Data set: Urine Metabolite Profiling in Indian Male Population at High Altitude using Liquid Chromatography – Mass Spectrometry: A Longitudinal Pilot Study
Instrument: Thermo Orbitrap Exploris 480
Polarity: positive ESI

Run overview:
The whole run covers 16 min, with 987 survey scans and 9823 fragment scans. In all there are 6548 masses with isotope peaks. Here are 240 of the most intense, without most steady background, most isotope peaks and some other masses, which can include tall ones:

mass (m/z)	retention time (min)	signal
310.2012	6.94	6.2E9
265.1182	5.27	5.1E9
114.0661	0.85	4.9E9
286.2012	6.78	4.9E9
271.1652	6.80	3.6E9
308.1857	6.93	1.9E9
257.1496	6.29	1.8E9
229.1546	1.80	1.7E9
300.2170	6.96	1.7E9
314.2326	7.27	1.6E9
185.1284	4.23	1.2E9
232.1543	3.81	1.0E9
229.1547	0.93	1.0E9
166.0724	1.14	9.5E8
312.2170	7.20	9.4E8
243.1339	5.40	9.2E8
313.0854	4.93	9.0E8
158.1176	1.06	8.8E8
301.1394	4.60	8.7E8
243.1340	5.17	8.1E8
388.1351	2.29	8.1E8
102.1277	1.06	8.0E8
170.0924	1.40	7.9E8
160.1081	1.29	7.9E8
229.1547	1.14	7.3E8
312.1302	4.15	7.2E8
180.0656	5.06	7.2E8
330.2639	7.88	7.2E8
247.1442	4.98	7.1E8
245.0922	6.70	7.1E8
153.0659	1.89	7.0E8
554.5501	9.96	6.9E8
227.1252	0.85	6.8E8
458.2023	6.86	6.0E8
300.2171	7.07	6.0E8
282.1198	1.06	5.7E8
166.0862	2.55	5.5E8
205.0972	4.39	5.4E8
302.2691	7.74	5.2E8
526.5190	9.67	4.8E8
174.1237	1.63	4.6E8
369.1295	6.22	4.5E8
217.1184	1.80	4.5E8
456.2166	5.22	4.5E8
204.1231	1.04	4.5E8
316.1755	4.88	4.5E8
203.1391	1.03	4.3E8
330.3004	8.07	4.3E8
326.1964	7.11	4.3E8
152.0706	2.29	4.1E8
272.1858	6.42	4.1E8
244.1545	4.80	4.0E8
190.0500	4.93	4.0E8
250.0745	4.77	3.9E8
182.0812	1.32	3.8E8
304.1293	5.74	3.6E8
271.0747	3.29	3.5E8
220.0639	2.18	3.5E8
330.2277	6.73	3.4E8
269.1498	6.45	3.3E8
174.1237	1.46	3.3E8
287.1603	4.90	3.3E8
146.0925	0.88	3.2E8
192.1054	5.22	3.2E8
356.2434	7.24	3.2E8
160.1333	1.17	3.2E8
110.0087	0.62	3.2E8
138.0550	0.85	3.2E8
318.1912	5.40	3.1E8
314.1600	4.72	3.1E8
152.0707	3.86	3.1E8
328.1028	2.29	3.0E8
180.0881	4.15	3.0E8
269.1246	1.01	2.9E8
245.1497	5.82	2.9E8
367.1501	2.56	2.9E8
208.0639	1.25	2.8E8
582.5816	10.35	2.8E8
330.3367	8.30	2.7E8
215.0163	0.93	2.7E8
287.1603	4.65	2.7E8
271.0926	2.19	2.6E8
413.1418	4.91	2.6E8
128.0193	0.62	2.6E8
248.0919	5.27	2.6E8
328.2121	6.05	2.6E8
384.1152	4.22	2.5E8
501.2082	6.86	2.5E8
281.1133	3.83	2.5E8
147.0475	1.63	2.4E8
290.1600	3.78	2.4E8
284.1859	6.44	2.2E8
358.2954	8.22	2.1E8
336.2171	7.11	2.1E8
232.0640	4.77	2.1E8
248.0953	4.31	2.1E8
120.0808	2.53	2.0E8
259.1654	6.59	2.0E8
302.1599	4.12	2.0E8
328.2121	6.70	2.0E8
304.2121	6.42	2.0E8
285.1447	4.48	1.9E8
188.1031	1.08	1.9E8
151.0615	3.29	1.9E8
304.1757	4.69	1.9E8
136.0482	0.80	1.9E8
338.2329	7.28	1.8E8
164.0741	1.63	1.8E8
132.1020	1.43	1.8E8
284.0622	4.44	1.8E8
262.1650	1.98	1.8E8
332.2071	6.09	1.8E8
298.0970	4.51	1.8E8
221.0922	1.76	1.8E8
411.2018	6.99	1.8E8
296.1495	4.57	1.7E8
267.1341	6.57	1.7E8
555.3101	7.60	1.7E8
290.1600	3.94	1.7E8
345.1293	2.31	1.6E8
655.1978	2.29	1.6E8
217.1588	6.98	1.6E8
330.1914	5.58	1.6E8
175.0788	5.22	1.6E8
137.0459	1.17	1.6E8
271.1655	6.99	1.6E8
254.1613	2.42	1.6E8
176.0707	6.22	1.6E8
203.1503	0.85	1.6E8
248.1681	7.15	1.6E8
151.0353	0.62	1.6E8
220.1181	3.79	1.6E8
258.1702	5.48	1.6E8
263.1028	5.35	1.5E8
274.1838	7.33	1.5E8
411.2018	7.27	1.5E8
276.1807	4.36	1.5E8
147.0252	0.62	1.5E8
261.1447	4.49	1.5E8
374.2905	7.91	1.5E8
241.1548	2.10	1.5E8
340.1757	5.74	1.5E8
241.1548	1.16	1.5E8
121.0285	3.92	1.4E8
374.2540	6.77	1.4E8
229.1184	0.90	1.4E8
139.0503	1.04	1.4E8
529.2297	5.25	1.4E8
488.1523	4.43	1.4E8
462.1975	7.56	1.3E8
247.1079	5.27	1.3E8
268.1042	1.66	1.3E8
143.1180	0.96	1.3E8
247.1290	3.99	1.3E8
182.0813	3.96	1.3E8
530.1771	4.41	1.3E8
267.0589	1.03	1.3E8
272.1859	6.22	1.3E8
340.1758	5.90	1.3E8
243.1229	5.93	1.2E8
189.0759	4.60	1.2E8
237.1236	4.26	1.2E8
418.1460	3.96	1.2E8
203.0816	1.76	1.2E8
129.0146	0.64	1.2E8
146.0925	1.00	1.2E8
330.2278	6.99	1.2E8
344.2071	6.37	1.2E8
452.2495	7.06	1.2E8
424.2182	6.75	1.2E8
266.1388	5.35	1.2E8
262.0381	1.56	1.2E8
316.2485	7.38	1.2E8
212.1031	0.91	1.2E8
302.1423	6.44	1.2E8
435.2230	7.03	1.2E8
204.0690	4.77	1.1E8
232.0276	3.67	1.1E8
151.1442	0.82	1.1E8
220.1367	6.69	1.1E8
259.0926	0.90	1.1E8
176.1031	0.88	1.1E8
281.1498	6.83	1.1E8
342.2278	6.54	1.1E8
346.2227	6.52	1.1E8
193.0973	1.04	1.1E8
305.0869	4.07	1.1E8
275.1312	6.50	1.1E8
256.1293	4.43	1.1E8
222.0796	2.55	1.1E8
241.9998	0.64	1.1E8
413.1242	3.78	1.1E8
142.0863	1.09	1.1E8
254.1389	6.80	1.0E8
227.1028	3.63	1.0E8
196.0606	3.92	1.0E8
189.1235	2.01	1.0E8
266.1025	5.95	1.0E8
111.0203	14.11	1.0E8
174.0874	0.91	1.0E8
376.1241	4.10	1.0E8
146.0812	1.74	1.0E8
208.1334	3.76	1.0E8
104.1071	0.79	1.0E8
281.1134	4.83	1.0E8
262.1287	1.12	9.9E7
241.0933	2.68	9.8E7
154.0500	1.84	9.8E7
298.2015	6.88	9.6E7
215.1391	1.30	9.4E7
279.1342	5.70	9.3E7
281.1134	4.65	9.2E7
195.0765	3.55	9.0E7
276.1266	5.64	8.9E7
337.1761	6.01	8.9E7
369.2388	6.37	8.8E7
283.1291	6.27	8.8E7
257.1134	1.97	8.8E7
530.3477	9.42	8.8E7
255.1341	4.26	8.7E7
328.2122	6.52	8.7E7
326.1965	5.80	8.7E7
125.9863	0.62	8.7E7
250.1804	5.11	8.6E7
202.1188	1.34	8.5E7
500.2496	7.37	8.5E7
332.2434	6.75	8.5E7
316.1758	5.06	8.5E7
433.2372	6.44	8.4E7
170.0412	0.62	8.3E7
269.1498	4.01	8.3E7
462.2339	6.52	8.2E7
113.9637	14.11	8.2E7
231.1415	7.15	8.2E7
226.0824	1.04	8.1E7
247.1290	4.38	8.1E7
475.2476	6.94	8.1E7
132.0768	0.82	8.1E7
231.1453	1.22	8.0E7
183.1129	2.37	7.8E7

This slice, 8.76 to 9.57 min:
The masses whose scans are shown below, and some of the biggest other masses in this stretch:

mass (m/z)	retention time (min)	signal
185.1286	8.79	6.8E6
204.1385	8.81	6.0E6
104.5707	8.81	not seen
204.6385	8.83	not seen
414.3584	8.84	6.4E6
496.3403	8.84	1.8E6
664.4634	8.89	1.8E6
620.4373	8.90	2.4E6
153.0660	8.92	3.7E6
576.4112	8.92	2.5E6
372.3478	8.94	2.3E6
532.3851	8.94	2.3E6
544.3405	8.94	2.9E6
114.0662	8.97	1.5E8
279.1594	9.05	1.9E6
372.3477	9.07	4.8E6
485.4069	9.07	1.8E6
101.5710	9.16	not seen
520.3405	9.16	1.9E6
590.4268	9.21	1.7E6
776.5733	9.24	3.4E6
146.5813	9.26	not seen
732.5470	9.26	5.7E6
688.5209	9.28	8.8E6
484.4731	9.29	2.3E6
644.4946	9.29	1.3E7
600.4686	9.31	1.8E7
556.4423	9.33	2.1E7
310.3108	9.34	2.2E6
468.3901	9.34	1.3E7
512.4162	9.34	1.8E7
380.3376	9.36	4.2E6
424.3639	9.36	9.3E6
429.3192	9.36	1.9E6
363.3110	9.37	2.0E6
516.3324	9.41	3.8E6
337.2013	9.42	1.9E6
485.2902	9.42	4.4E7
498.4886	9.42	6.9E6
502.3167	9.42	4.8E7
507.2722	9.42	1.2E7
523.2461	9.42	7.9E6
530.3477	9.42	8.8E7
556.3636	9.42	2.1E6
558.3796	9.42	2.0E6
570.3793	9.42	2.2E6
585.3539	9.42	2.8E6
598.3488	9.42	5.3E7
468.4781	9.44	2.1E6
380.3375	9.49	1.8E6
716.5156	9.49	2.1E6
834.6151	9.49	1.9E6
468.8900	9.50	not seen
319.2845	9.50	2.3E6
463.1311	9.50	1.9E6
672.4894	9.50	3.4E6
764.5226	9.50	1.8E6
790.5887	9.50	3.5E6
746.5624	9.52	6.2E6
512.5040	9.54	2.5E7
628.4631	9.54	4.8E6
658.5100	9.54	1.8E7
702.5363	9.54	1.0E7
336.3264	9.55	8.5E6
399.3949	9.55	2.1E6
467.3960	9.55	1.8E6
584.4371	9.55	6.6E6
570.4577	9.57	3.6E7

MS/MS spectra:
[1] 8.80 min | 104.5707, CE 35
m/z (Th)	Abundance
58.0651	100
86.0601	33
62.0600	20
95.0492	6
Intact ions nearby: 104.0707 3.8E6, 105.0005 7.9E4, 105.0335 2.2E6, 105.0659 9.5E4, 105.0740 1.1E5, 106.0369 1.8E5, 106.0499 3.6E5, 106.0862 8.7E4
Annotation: No annotation.

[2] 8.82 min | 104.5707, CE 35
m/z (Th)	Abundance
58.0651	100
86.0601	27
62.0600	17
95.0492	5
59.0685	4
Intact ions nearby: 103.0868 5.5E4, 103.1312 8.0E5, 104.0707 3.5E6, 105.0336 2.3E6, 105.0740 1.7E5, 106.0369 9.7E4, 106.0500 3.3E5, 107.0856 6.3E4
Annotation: No confident match or formula.

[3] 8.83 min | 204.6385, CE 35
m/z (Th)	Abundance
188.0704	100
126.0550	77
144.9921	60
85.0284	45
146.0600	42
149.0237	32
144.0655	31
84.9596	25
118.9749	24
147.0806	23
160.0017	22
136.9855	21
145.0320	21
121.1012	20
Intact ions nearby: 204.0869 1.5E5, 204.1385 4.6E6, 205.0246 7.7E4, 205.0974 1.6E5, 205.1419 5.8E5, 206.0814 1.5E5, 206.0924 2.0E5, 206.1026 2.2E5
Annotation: Unassigned.

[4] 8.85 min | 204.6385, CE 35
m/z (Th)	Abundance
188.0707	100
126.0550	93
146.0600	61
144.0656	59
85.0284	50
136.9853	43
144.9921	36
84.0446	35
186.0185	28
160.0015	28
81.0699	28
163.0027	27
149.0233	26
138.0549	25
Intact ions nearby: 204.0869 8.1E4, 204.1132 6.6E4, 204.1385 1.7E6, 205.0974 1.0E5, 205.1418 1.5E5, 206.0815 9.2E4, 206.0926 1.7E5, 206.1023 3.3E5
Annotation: No annotation.

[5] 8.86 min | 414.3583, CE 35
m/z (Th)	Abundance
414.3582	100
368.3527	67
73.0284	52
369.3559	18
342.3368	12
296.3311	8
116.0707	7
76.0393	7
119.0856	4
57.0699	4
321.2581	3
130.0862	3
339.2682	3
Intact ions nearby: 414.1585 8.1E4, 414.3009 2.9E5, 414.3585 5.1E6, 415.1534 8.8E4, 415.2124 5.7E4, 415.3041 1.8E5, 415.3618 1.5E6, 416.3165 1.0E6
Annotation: The ion is C24H48NO4+. Confidence 0.98.
Peaks:
  57.0699 C4H9+
  73.0284 C3H5O2+
  76.0393 C2H6NO2+
  116.0707 C5H10NO2+
  119.0856 C9H11+
  130.0862 C6H12NO2+
  296.3311 C20H42N+ (C4H6O4 lost)
  342.3368 C21H44NO2+ (C3H4O2 lost)
  368.3527 C23H46NO2+ (CH2O2 lost)
  414.3582 C24H48NO4+ (precursor)

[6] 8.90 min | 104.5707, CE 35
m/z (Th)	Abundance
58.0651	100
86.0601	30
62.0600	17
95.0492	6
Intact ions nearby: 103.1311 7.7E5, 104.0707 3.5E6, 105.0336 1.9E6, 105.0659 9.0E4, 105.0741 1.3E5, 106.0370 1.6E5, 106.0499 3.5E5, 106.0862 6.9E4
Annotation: Unknown.

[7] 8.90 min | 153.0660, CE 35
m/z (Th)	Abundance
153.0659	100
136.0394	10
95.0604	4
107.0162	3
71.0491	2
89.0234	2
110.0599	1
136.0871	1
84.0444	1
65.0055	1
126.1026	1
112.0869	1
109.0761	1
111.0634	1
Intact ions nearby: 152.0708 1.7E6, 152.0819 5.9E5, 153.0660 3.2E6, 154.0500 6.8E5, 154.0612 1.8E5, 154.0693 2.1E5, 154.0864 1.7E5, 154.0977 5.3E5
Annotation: Likely formula C7H8N2O2 ([M+H]+, ion C7H9N2O2+). Confidence 0.93.
Possible structures for C7H8N2O2 [M+H]+ (probability):
  0.28 N1-Methyl-2-pyridone-5-carboxamide, Cn1cc(C(N)=O)ccc1=O
  0.72 none of these
Peaks:
  71.0491 C4H7O+ (C3H2N2O lost)
  84.0444 C4H6NO+ (C3H3NO lost)
  95.0604 C5H7N2+ (C2H2O2 lost)
  109.0761 C6H9N2+ (CO2 lost)
  110.0599 C6H8NO+ (HNCO lost)
  136.0394 C7H6NO2+ (NH3 lost)
  153.0659 C7H9N2O2+ (precursor)

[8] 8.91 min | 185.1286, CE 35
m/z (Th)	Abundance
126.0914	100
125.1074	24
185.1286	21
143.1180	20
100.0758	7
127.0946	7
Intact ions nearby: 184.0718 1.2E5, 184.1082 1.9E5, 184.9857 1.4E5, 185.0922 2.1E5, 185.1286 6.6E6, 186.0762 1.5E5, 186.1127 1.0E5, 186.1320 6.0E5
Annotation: The ion is C9H17N2O2+. Confidence 1.00.
Peaks:
  100.0758 C5H10NO+ (C4H7NO lost)
  125.1074 C7H13N2+ (C2H4O2 lost)
  126.0914 C7H12NO+ (C2H5NO lost)
  143.1180 C7H15N2O+ (C2H2O lost)
  185.1286 C9H17N2O2+ (precursor)

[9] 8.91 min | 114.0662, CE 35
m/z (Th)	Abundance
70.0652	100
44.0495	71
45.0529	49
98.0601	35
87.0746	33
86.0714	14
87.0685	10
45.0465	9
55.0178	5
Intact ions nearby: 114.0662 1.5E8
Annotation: Likely formula C4H7N3O ([M+H]+, ion C4H8N3O+).

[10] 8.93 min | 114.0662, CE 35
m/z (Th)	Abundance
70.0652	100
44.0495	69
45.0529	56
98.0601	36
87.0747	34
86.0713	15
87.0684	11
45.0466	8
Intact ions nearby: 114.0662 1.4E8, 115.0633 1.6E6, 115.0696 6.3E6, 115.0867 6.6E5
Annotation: The ion is C4H8N3O+.

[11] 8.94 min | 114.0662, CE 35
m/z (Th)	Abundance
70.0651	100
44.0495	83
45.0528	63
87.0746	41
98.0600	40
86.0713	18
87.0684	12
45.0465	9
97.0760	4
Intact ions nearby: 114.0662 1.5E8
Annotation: Likely formula C4H7N3O ([M+H]+, ion C4H8N3O+).

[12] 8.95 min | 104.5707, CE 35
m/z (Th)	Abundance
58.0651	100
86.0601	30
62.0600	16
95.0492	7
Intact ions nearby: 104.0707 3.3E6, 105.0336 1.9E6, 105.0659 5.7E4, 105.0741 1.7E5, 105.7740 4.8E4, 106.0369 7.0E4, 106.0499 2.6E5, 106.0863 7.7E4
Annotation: Unassigned.

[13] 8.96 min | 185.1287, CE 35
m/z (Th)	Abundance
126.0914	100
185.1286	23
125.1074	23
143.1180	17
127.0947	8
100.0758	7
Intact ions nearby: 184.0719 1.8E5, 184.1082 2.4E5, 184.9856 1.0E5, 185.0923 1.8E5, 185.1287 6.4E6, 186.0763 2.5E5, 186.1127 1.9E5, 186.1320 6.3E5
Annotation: The ion is C9H17N2O2+. Confidence 1.00.
Peaks:
  100.0758 C5H10NO+ (C4H7NO lost)
  125.1074 C7H13N2+ (C2H4O2 lost)
  126.0914 C7H12NO+ (C2H5NO lost)
  143.1180 C7H15N2O+ (C2H2O lost)
  185.1286 C9H17N2O2+ (precursor)

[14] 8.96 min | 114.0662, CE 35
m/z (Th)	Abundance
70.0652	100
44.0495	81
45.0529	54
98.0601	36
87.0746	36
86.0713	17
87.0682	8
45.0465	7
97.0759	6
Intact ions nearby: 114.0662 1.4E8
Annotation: Likely formula C4H7N3O ([M+H]+, ion C4H8N3O+).

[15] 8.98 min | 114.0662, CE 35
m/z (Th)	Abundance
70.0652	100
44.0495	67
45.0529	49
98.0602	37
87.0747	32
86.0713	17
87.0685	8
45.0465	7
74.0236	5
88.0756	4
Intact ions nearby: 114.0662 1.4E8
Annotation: The ion is C4H8N3O+.

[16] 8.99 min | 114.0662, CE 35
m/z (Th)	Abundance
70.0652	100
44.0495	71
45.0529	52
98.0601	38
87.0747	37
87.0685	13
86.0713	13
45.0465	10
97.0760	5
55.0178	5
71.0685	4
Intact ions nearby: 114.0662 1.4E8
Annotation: The ion is C4H8N3O+.

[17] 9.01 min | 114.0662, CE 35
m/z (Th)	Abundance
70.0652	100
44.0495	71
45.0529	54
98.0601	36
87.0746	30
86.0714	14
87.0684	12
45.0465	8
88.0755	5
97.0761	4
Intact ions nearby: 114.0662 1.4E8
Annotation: Likely formula C4H7N3O ([M+H]+, ion C4H8N3O+).

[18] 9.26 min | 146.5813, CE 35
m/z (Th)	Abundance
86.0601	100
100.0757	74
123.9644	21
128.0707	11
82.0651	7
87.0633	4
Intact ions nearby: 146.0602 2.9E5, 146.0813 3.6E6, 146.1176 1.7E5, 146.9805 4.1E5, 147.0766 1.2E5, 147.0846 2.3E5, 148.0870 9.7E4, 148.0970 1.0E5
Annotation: Unknown.

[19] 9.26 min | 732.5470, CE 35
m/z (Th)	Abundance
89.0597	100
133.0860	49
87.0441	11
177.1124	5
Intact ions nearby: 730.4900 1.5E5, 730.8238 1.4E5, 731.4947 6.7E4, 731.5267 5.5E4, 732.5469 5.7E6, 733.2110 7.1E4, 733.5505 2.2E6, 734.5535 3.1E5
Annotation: Tentatively CCCCCCCCCCCCOCCOCCOCCOCCOCCOCCOCCOCCOCCOCCOCCOCCO or a related isomer (C36H74O13, [M+NH4]+). Confidence 0.59. Class: Organooxygen compounds.
Peaks:
  87.0441 C4H7O2+
  89.0597 C4H9O2+
  133.0860 C6H13O3+
  177.1124 C8H17O4+

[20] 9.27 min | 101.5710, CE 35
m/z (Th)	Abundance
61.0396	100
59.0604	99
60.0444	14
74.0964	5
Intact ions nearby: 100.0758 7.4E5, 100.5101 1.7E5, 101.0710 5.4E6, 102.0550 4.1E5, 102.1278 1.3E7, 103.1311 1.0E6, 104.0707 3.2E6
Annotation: Not annotated.

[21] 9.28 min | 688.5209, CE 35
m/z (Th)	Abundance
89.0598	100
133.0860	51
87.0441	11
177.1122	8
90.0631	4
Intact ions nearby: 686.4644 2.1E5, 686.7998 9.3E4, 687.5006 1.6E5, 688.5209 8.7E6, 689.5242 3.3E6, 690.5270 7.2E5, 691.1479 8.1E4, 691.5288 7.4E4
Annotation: Likely formula C34H70O12 ([M+NH4]+, ion C34H74NO12+). Confidence 0.87. Class: Organooxygen compounds.
Possible structures for C34H70O12 [M+NH4]+ (probability):
  0.36 CCCCCCCCCCCCOCCOCCOCCOCCOCCOCCOCCOCCOCCOCCOCCO
  0.04 CCCCCCCCCCC(C)OCCOCCOCCOCCOCCOCCOCCOCCOCCOCCOCCO (in silico)
  0.60 none of these
Peaks:
  87.0441 C4H7O2+
  89.0598 C4H9O2+
  133.0860 C6H13O3+
  177.1122 C8H17O4+

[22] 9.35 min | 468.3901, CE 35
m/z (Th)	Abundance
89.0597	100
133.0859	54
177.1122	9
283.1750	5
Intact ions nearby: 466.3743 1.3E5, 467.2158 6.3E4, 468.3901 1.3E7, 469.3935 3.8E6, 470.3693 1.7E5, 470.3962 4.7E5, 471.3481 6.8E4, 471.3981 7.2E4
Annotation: Likely formula C24H50O7 ([M+NH4]+, ion C24H54NO7+). Confidence 0.88. Class: Organooxygen compounds.
Possible structures for C24H50O7 [M+NH4]+ (probability):
  0.15 Hexaethylene glycol monododecyl ether, CCCCCCCCCCCCOCCOCCOCCOCCOCCOCCO
  0.05 CCCCCCCCCCC(C)OCCOCCOCCOCCOCCOCCO (in silico)
  0.04 CCCCCCCC(CCCC)OCCOCCOCCOCCOCCOCCO
  0.76 none of these
Peaks:
  283.1750 C12H27O7+ (C12H27N lost)

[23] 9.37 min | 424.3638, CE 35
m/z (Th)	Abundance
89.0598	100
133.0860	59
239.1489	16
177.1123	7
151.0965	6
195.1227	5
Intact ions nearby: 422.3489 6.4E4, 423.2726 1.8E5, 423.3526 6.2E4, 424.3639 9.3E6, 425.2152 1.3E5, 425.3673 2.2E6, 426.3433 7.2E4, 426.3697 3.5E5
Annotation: Likely Laureth-5, CCCCCCCCCCCCOCCOCCOCCOCCOCCO or a close isomer (C22H46O6, [M+NH4]+). Confidence 0.79. Class: Organooxygen compounds.
Peaks:
  151.0965 C6H15O4+
  195.1227 C8H19O5+
  239.1489 C10H23O6+ (C12H27N lost)

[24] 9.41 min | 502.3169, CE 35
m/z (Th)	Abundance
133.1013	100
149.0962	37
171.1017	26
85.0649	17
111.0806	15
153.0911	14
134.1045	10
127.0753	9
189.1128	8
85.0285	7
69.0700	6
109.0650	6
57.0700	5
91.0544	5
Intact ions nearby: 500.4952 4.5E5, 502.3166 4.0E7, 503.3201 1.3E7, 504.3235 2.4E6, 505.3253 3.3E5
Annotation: Likely CCCc1ccc(C2OC(C(O)CO)C3OC(c4ccc(CCC)cc4)OC(CCC)C3O2)cc1 (C29H40O6, [M+NH4]+). Confidence 0.81. Class: Benzene and substituted derivatives.
Possible structures for C29H40O6 [M+NH4]+ (probability):
  0.81 CCCc1ccc(C2OC(C(O)CO)C3OC(c4ccc(CCC)cc4)OC(CCC)C3O2)cc1
  0.19 none of these
Peaks:
  57.0700 C4H9+
  69.0700 C5H9+
  85.0285 C4H5O2+
  85.0649 C5H9O+
  91.0544 C7H7+ benzyl/tropylium
  109.0650 C7H9O+
  111.0806 C7H11O+
  127.0753 C7H11O2+
  133.1013 C10H13+
  149.0962 C10H13O+
  153.0911 C9H13O2+
  171.1017 C9H15O3+
  189.1128 C9H17O4+

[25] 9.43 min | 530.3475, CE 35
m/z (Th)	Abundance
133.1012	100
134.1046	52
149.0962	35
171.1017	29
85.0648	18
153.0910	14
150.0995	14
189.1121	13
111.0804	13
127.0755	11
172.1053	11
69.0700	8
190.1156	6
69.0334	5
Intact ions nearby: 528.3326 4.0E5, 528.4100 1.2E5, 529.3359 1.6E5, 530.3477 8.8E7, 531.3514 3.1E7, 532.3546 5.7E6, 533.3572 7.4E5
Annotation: Likely formula C31H44O6 ([M+NH4]+, ion C31H48NO6+). Confidence 0.80.
Peaks:
  69.0334 C4H5O+
  69.0700 C5H9+
  85.0648 C5H9O+
  111.0804 C7H11O+
  127.0755 C7H11O2+
  133.1012 C10H13+
  149.0962 C10H13O+
  153.0910 C9H13O2+
  171.1017 C9H15O3+
  189.1121 C9H17O4+

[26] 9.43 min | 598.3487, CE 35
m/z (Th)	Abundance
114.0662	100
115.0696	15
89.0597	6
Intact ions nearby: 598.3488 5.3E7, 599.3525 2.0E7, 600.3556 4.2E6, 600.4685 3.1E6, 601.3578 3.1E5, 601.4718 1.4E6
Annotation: Formula candidates: C33H48N3O7+, score 0.33. Small ions: 114.0662 C4H8N3O+, 89.0597 C4H9O2+.

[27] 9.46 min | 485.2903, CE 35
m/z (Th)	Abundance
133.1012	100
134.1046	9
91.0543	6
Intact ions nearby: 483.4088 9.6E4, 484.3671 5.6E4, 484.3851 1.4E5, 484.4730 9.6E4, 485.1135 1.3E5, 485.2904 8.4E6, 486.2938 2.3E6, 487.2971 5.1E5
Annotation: Comes out with scan 24, and the two masses fit one molecule, C29H40O6, as [M+NH4]+ there and [M+H]+ here. C29H40O6, [M+H]+: CCCc1ccc(C2OC(C(O)CO)C3OC(c4ccc(CCC)cc4)OC(CCC)C3O2)cc1 or an isomer (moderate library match). Belongs to Benzene and substituted derivatives.
Peaks:
  91.0543 C7H7+
  133.1012 C10H13+

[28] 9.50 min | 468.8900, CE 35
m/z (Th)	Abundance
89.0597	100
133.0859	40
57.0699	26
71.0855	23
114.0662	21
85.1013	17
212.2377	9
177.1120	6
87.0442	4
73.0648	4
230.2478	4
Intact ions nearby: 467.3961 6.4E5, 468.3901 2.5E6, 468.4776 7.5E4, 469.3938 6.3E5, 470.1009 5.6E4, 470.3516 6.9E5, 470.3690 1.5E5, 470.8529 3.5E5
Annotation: Small ions: 133.0859 C6H13O3+, 114.0662 C4H8N3O+, 89.0597 C4H9O2+, 85.1013 C6H13+, 71.0855 C5H11+, 57.0699 C4H9+. Possible markers: 133.0859 (polyethylene glycol unit), 89.0597 (polyethylene glycol unit).

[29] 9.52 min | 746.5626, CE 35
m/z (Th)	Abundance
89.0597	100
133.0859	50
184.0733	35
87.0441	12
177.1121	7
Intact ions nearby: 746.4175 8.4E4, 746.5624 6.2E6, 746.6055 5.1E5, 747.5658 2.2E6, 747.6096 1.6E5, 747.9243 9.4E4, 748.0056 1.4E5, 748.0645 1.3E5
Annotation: Small ions: 133.0859 C6H13O3+, 89.0597 C4H9O2+, 87.0441 C4H7O2+. Possible markers: 133.0859 (polyethylene glycol unit), 89.0597 (polyethylene glycol unit).

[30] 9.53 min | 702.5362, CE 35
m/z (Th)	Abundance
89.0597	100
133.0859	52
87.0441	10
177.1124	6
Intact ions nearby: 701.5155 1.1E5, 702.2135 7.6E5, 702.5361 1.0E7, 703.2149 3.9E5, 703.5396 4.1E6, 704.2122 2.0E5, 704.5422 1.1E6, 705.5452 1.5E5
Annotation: Tentative composition C35H76NO12+. Confidence 0.58.
Possible structures for C35H72O12 [M+NH4]+ (probability):
  0.41 CCCCCCCCCCCCCOCCOCCOCCOCCOCCOCCOCCOCCOCCOCCOCCO
  0.59 none of these
Peaks:
  87.0441 C4H7O2+
  89.0597 C4H9O2+
  133.0859 C6H13O3+
  177.1124 C8H17O4+

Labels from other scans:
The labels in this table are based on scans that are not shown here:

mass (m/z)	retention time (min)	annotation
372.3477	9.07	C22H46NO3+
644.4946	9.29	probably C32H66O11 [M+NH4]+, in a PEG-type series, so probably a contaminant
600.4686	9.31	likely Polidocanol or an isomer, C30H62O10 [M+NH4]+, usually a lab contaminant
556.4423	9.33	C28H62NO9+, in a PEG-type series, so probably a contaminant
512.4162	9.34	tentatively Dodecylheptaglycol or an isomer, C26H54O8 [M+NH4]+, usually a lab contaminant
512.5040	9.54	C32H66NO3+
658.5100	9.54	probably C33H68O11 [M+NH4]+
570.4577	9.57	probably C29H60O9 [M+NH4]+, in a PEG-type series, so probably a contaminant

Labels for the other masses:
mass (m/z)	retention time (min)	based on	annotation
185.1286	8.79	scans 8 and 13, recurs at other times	C9H17N2O2+ (perhaps background, or a peak's tail)
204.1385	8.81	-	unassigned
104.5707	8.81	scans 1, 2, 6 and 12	unassigned
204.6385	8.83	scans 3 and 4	unassigned
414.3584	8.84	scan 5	C24H48NO4+
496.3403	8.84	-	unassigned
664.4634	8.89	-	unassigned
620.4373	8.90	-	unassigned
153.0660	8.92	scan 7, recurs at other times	probably C7H8N2O2 [M+H]+ (perhaps background, or a peak's tail)
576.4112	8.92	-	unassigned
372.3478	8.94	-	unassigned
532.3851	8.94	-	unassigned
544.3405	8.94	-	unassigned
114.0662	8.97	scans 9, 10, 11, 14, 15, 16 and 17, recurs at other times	probably C4H7N3O [M+H]+ (perhaps background, or a peak's tail)
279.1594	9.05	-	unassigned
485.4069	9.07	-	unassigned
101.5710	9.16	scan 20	unassigned
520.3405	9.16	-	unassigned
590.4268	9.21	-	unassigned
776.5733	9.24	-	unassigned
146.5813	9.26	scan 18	unassigned
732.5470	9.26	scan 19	tentatively CCCCCCCCCCCCOCCOCCOCCOCCOCCOCCOCCOCCOCCOCCOCCOCCO or an isomer, C36H74O13 [M+NH4]+, usually a lab contaminant
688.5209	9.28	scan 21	probably C34H70O12 [M+NH4]+
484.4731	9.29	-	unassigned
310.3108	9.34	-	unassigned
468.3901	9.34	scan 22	probably C24H50O7 [M+NH4]+, in a PEG-type series, so probably a contaminant
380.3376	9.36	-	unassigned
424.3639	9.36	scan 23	likely Laureth-5 or an isomer, C22H46O6 [M+NH4]+, usually a lab contaminant
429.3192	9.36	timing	probably [M+Na]+ of the molecule that gives 424.3639 (likely Laureth-5 or an isomer), usually a lab contaminant
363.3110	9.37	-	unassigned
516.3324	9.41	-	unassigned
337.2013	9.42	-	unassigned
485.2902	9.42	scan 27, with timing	probably [M+H]+ of the molecule that gives 502.3167 (C29H40O6)
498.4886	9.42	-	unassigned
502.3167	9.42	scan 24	likely CCCc1ccc(C2OC(C(O)CO)C3OC(c4ccc(CCC)cc4)OC(CCC)C3O2)cc1, C29H40O6 [M+NH4]+
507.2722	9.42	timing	probably [M+Na]+ of the molecule that gives 502.3167 (C29H40O6)
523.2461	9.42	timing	probably [M+K]+ of the molecule that gives 502.3167 (C29H40O6)
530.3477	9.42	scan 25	probably C31H44O6 [M+NH4]+
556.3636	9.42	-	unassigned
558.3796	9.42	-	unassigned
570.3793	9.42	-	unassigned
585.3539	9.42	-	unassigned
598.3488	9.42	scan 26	unassigned
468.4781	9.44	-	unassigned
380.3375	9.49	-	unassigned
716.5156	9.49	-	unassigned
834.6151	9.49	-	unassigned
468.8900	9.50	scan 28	unassigned
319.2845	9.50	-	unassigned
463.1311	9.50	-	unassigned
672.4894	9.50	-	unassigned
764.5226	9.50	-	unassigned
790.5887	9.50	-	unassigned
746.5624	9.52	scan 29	unassigned
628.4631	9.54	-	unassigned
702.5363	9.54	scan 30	tentatively C35H76NO12+
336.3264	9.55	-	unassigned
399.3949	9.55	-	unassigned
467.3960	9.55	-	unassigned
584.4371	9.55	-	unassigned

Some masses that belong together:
- At 9.36 min, 2 masses probably come from one molecule, likely Laureth-5 or an isomer (C22H46O6), usually a lab contaminant: 424.3639 [M+NH4]+ and 429.3192 [M+Na]+.
- At 9.42 min, 4 masses probably come from one molecule, likely CCCc1ccc(C2OC(C(O)CO)C3OC(c4ccc(CCC)cc4)OC(CCC)C3O2)cc1 (C29H40O6): 502.3167 [M+NH4]+, 485.2902 [M+H]+, 507.2722 [M+Na]+ and 523.2461 [M+K]+.